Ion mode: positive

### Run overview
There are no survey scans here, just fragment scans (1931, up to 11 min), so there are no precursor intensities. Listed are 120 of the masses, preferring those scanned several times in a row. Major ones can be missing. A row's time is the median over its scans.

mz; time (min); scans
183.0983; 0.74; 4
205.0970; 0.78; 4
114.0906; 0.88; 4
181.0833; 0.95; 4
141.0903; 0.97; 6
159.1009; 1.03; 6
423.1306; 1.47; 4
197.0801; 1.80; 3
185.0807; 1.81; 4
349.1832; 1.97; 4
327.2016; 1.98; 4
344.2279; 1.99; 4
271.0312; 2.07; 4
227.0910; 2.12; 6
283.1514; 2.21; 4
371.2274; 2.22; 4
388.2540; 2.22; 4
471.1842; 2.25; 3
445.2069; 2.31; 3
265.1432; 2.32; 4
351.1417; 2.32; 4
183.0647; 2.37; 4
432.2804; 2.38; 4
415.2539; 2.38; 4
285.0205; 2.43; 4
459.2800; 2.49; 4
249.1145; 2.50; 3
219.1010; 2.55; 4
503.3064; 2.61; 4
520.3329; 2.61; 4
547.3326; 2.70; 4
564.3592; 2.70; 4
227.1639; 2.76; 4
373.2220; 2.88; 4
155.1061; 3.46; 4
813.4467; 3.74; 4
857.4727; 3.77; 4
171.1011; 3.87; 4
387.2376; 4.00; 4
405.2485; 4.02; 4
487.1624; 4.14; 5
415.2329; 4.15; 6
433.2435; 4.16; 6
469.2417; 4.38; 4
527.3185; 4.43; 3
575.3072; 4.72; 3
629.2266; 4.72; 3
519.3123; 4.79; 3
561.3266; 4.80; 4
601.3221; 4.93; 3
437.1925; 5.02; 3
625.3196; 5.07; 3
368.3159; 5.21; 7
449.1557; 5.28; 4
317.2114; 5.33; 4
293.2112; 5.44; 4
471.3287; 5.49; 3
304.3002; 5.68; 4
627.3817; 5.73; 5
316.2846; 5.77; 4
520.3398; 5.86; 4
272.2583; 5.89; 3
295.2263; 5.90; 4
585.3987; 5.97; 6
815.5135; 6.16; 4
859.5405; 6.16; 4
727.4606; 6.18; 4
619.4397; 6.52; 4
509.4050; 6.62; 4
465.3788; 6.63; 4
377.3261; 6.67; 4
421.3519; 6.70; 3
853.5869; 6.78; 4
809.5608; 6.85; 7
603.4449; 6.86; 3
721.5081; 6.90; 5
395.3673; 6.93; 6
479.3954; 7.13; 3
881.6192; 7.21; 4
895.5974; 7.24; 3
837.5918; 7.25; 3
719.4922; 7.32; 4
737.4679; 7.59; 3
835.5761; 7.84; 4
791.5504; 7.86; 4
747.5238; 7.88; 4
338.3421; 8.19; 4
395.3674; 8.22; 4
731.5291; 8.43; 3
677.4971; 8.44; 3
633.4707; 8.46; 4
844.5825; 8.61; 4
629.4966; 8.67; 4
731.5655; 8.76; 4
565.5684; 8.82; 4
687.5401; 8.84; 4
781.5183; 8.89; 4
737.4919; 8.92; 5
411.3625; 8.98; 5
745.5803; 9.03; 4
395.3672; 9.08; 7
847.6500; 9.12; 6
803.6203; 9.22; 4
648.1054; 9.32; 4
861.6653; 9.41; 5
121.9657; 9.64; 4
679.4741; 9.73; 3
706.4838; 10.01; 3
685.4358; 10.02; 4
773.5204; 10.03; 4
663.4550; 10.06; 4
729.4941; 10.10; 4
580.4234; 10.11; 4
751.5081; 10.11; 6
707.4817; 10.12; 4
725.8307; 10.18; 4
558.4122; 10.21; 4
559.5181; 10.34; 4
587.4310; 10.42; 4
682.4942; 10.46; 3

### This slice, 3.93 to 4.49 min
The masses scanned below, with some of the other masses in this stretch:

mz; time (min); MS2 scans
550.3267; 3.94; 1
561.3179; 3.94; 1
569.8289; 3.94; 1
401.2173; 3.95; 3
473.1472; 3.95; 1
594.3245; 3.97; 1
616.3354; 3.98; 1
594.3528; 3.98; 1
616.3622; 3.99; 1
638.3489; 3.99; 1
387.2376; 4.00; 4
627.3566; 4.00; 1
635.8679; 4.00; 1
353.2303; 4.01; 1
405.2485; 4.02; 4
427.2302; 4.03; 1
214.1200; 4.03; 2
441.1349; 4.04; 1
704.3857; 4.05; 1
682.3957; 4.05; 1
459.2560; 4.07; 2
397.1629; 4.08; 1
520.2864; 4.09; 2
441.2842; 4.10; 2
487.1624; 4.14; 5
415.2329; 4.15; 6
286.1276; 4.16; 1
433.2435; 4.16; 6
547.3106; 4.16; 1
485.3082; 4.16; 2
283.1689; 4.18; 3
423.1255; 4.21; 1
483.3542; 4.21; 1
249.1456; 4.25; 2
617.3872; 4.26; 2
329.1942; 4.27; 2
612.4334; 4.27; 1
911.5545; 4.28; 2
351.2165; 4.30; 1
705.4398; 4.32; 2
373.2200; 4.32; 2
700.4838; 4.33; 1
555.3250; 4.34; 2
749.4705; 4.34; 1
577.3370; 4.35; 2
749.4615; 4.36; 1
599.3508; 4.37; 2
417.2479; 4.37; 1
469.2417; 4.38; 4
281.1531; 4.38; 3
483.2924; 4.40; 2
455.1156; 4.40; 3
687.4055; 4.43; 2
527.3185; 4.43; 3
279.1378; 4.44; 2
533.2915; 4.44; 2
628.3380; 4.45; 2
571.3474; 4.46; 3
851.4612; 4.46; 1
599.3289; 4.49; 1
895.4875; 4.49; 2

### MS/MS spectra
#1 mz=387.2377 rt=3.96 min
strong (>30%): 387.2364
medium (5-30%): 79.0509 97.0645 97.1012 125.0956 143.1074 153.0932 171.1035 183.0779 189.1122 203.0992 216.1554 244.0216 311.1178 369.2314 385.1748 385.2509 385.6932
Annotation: Tentative composition C20H35O7+.

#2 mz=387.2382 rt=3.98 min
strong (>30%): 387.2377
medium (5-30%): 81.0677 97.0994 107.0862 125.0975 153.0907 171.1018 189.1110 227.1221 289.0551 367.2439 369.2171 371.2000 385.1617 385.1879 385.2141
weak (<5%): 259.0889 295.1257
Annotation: Tentative composition C20H35O7+.

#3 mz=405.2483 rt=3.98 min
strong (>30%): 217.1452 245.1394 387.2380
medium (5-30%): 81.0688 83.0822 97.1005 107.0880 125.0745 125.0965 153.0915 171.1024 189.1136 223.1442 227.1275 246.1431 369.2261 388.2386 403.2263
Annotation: Tentative composition C20H37O8+. A better scan would help confirm this.

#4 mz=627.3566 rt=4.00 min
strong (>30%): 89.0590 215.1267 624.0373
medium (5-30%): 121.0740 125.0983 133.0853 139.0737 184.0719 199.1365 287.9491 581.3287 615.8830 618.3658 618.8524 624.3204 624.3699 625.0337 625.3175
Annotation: Fragments with one fitting formula: 133.0853 C6H13O3+, 89.0590 C4H9O2+. Possible markers: 133.0853 (polyethylene glycol unit), 89.0590 (polyethylene glycol unit).

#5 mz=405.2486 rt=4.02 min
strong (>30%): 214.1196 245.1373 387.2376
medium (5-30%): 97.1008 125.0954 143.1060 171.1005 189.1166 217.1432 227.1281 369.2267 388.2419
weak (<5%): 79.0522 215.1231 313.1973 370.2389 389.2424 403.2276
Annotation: Tentative composition C20H37O8+.
Peak formulas, by exact mass:
- 387.2376 C20H35O7+ (H2O lost)
- 369.2267 C20H33O6+ (2 H2O lost)
- 245.1373 C12H21O5+
- 217.1432 C11H21O4+
- 171.1005 C9H15O3+
- 143.1060 C8H15O2+
- 125.0954 C8H13O+
- 97.1008 C7H13+

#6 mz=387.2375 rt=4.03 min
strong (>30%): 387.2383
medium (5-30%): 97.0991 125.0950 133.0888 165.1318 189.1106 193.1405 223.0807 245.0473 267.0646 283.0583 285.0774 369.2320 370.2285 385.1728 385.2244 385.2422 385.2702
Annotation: The ion is C20H35O7+. A better scan would help confirm this.

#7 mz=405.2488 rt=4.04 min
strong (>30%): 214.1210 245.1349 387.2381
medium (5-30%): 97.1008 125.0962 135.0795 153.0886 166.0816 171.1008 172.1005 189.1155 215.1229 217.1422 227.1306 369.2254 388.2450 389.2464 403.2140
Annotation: Tentative composition C20H37O8+.
Peak formulas, by exact mass:
- 387.2381 C20H35O7+ (H2O lost)
- 369.2254 C20H33O6+ (2 H2O lost)
- 217.1422 C11H21O4+
- 171.1008 C9H15O3+
- 135.0795 C9H11O+
- 125.0962 C8H13O+
- 97.1008 C7H13+

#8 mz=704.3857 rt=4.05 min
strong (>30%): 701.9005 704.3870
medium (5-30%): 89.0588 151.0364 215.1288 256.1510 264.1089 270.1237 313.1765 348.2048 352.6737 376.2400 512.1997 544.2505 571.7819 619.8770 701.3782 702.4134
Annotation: Fragments with one fitting formula: 89.0588 C4H9O2+. Possible markers: 89.0588 (polyethylene glycol unit).

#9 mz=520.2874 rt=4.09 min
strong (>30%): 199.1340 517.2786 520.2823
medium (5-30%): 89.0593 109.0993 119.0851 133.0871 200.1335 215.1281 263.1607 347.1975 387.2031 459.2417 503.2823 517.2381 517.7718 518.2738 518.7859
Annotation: Fragments with one fitting formula: 119.0851 C9H11+, 89.0593 C4H9O2+. Possible markers: 89.0593 (polyethylene glycol unit).

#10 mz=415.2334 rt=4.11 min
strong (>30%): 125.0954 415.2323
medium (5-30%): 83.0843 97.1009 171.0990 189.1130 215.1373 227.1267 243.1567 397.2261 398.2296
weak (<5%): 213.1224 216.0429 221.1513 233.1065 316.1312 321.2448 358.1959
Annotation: Tentative composition C21H35O8+. This ion alone may not settle the call.

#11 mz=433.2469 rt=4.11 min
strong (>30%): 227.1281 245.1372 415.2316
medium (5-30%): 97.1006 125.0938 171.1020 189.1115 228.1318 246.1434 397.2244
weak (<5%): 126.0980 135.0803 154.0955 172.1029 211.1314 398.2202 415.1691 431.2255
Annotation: Neutral losses: 2 H2O to 397.2244. Fragments with one fitting formula: 97.1006 C7H13+.

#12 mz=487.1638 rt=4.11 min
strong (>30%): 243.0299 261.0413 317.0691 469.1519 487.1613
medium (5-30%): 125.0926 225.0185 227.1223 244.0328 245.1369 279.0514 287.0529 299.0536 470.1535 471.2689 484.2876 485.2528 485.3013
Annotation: Neutral losses: H2O to 469.1519. Formula candidates: C23H27N4O6S+, score 0.17.

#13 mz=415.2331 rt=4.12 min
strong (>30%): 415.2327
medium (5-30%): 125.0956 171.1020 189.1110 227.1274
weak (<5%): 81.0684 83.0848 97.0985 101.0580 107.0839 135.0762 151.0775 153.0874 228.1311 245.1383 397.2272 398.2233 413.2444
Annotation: Tentative composition C21H35O8+.
Peak formulas, by exact mass:
- 415.2327 precursor
- 245.1383 C12H21O5+
- 227.1274 C12H19O4+
- 189.1110 C9H17O4+
- 125.0956 C8H13O+
- 83.0848 C6H11+

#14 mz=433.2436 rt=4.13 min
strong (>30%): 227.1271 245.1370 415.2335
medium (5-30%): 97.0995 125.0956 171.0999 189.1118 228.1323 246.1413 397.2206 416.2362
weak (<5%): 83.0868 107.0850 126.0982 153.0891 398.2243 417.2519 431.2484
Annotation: Tentative composition C21H37O9+. A better scan would help confirm this. (p = 0.74).
Peak formulas, by exact mass:
- 397.2206 C21H33O7+ (2 H2O lost)
- 245.1370 C12H21O5+
- 227.1271 C12H19O4+
- 189.1118 C9H17O4+
- 125.0956 C8H13O+

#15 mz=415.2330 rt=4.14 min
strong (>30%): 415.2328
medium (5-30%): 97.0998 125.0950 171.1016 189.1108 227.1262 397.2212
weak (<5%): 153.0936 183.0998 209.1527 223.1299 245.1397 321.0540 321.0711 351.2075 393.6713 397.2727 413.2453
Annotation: Tentative composition C21H35O8+.
Peak formulas, by exact mass:
- 415.2328 precursor
- 397.2212 C21H33O7+ (H2O lost)
- 227.1262 C12H19O4+
- 209.1527 C13H21O2+
- 189.1108 C9H17O4+
- 171.1016 C9H15O3+
- 125.0950 C8H13O+

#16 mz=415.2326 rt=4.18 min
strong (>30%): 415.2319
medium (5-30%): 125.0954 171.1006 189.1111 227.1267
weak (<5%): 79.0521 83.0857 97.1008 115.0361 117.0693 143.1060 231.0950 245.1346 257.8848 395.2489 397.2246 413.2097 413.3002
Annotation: Tentative composition C21H35O8+.
Peak formulas, by exact mass:
- 415.2319 precursor
- 227.1267 C12H19O4+
- 189.1111 C9H17O4+
- 171.1006 C9H15O3+
- 143.1060 C8H15O2+
- 125.0954 C8H13O+
- 117.0693 C9H9+
- 97.1008 C7H13+
- 83.0857 C6H11+

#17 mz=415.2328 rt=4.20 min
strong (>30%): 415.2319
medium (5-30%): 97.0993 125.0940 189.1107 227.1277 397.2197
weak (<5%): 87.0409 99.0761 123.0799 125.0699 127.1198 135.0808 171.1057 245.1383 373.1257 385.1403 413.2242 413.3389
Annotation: The ion is C21H35O8+. This ion alone may not settle the call.

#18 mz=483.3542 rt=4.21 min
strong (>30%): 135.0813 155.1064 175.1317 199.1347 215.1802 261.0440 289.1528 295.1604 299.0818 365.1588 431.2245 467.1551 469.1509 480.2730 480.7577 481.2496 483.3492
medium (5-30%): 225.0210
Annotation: The ion is C24H51O9+. A better scan would help confirm this. Much of the strong signal is not assigned to this ion.

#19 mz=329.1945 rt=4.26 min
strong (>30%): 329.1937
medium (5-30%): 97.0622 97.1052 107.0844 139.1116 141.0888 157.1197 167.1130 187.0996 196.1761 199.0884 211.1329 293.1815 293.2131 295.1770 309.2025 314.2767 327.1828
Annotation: Tentative composition C17H29O6+. The call may need more than this one scan.

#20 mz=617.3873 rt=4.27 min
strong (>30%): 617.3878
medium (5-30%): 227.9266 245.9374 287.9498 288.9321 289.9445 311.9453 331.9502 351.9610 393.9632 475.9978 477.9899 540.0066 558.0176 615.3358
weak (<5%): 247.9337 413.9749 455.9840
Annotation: Tentative composition C30H58NaO11+. A better scan would help confirm this.

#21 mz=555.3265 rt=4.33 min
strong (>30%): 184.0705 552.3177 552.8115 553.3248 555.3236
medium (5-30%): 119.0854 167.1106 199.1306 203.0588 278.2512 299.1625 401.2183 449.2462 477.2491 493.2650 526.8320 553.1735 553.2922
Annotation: Fragments with one fitting formula: 119.0854 C9H11+.

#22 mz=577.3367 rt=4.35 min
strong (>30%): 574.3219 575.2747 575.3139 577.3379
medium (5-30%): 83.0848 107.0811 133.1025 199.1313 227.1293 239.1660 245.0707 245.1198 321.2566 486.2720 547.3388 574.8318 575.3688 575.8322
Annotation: Tentative composition C32H49O9+. A better scan would help confirm this.

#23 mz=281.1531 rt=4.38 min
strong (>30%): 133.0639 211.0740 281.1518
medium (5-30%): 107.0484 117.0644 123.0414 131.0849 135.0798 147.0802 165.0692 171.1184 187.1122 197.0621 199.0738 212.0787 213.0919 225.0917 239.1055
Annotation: Ion C19H21O2+, likely [M+H]+ of C19H20O2; structure open. (p = 0.75).
Peak formulas, by exact mass:
- 281.1518 precursor
- 239.1055 C16H15O2+ (C3H6 lost)
- 211.0740 C14H11O2+ (C5H10 lost)
- 199.0738 C13H11O2+ (C6H10 lost)
- 165.0692 C13H9+
- 147.0802 C10H11O+
- 135.0798 C9H11O+
- 133.0639 C9H9O+
- 131.0849 C10H11+
- 107.0484 C7H7O+

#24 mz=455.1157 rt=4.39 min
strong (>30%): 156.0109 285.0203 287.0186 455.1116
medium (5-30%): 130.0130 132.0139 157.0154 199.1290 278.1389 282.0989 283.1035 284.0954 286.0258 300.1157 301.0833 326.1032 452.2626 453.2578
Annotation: Ion C19H24ClN4O5S+, likely [M+H]+ of C19H23ClN4O5S; structure open. (p = 0.78).
Peak formulas, by exact mass:
- 455.1116 precursor
- 300.1157 C16H18N3OS+
- 285.0203 C10H10ClN4O2S+
- 282.0989 C13H17ClN3O2+
- 278.1389 C15H20NO4+
- 156.0109 C6H6NO2S+
- 130.0130 C4H4NO4+
Candidates for C19H23ClN4O5S [M+H]+, with the chance of each:
- O=C(O)CCCCCCCC(=O)Nc1ccc(S(=O)(=O)Nc2ccc(Cl)nn2)cc1 (in silico) 0.18
- other 0.82

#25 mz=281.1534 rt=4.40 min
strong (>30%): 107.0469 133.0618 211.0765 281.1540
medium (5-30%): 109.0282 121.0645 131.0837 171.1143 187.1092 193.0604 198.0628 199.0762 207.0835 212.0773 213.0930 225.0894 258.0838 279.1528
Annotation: Tentative composition C19H21O2+.

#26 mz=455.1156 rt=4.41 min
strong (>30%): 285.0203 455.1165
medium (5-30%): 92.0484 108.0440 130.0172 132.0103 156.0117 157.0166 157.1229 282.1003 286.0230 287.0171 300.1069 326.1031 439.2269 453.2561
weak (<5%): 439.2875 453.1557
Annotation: Ion C19H24ClN4O5S+, likely [M+H]+ of C19H23ClN4O5S; structure open. (p = 0.78).
Peak formulas, by exact mass:
- 455.1165 precursor
- 287.0171 C9H8ClN4O5+
- 285.0203 C10H10ClN4O2S+
- 282.1003 C13H17ClN3O2+
- 156.0117 C6H6NO2S+
- 132.0103 C4H6NO2S+
- 108.0440 C6H6NO+
- 92.0484 C6H6N+
Candidates for C19H23ClN4O5S [M+H]+, with the chance of each:
- O=C(O)CCCCCCCC(=O)Nc1ccc(S(=O)(=O)Nc2ccc(Cl)nn2)cc1 (in silico) 0.18
- other 0.82

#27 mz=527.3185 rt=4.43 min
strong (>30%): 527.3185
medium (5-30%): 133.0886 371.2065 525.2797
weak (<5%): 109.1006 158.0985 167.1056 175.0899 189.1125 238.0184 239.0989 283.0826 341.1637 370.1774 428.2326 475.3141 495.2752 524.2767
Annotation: Fragments with one fitting formula: 109.1006 C8H13+.

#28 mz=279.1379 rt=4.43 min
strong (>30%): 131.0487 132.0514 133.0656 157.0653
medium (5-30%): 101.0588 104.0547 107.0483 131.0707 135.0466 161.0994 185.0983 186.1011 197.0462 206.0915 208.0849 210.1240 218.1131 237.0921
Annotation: No annotation.

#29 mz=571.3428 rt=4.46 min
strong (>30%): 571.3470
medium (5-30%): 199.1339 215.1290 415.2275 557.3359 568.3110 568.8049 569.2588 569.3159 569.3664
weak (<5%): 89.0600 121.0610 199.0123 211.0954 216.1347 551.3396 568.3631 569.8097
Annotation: Fragments with one fitting formula: 89.0600 C4H9O2+. Possible markers: 89.0600 (polyethylene glycol unit).

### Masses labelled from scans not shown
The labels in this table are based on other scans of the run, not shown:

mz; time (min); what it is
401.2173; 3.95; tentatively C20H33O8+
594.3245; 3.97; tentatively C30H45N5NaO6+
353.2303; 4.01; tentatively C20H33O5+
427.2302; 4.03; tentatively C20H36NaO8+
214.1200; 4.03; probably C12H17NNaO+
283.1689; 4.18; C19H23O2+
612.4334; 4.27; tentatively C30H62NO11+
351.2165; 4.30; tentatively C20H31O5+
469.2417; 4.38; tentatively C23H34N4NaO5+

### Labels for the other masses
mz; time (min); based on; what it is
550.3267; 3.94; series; likely a PEG-type polymer or detergent, in a series with steps of C2H4O
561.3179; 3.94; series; likely a PEG-type polymer or detergent, in a series with steps of C2H4O
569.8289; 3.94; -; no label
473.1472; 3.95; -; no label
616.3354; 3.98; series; likely a PEG-type polymer or detergent, in a series with steps of C2H4O
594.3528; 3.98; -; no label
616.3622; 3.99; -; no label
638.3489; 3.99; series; likely a PEG-type polymer or detergent, in a series with steps of C2H4O
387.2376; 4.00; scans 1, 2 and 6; tentatively C20H35O7+
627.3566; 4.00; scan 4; no label
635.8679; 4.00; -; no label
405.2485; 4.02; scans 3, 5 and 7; tentatively C20H37O8+
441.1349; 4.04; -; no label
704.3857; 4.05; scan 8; no label
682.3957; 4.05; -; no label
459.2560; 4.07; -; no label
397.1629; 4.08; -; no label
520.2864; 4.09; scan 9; no label
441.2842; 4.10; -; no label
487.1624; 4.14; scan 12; no label
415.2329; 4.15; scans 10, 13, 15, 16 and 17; tentatively C21H35O8+
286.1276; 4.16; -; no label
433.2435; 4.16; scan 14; tentatively C21H37O9+
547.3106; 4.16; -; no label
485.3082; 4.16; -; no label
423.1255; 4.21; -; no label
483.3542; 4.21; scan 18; probably C24H51O9+ (the spectrum may be mixed)
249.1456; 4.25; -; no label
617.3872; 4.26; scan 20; tentatively C30H58NaO11+
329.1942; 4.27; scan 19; tentatively C17H29O6+
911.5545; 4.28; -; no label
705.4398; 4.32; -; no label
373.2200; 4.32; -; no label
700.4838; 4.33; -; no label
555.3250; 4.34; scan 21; no label
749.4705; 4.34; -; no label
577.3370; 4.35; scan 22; tentatively C32H49O9+
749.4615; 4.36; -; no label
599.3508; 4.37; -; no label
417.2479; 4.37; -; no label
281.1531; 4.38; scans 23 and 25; probably C19H20O2 [M+H]+
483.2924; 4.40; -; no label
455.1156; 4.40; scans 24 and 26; probably C19H23ClN4O5S [M+H]+
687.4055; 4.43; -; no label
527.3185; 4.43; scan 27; no label
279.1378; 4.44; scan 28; no label
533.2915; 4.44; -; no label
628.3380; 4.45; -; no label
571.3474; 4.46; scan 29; no label
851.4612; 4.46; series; likely a PEG-type polymer or detergent, in a series with steps of C2H4O
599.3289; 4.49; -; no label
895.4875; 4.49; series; likely a PEG-type polymer or detergent, in a series with steps of C2H4O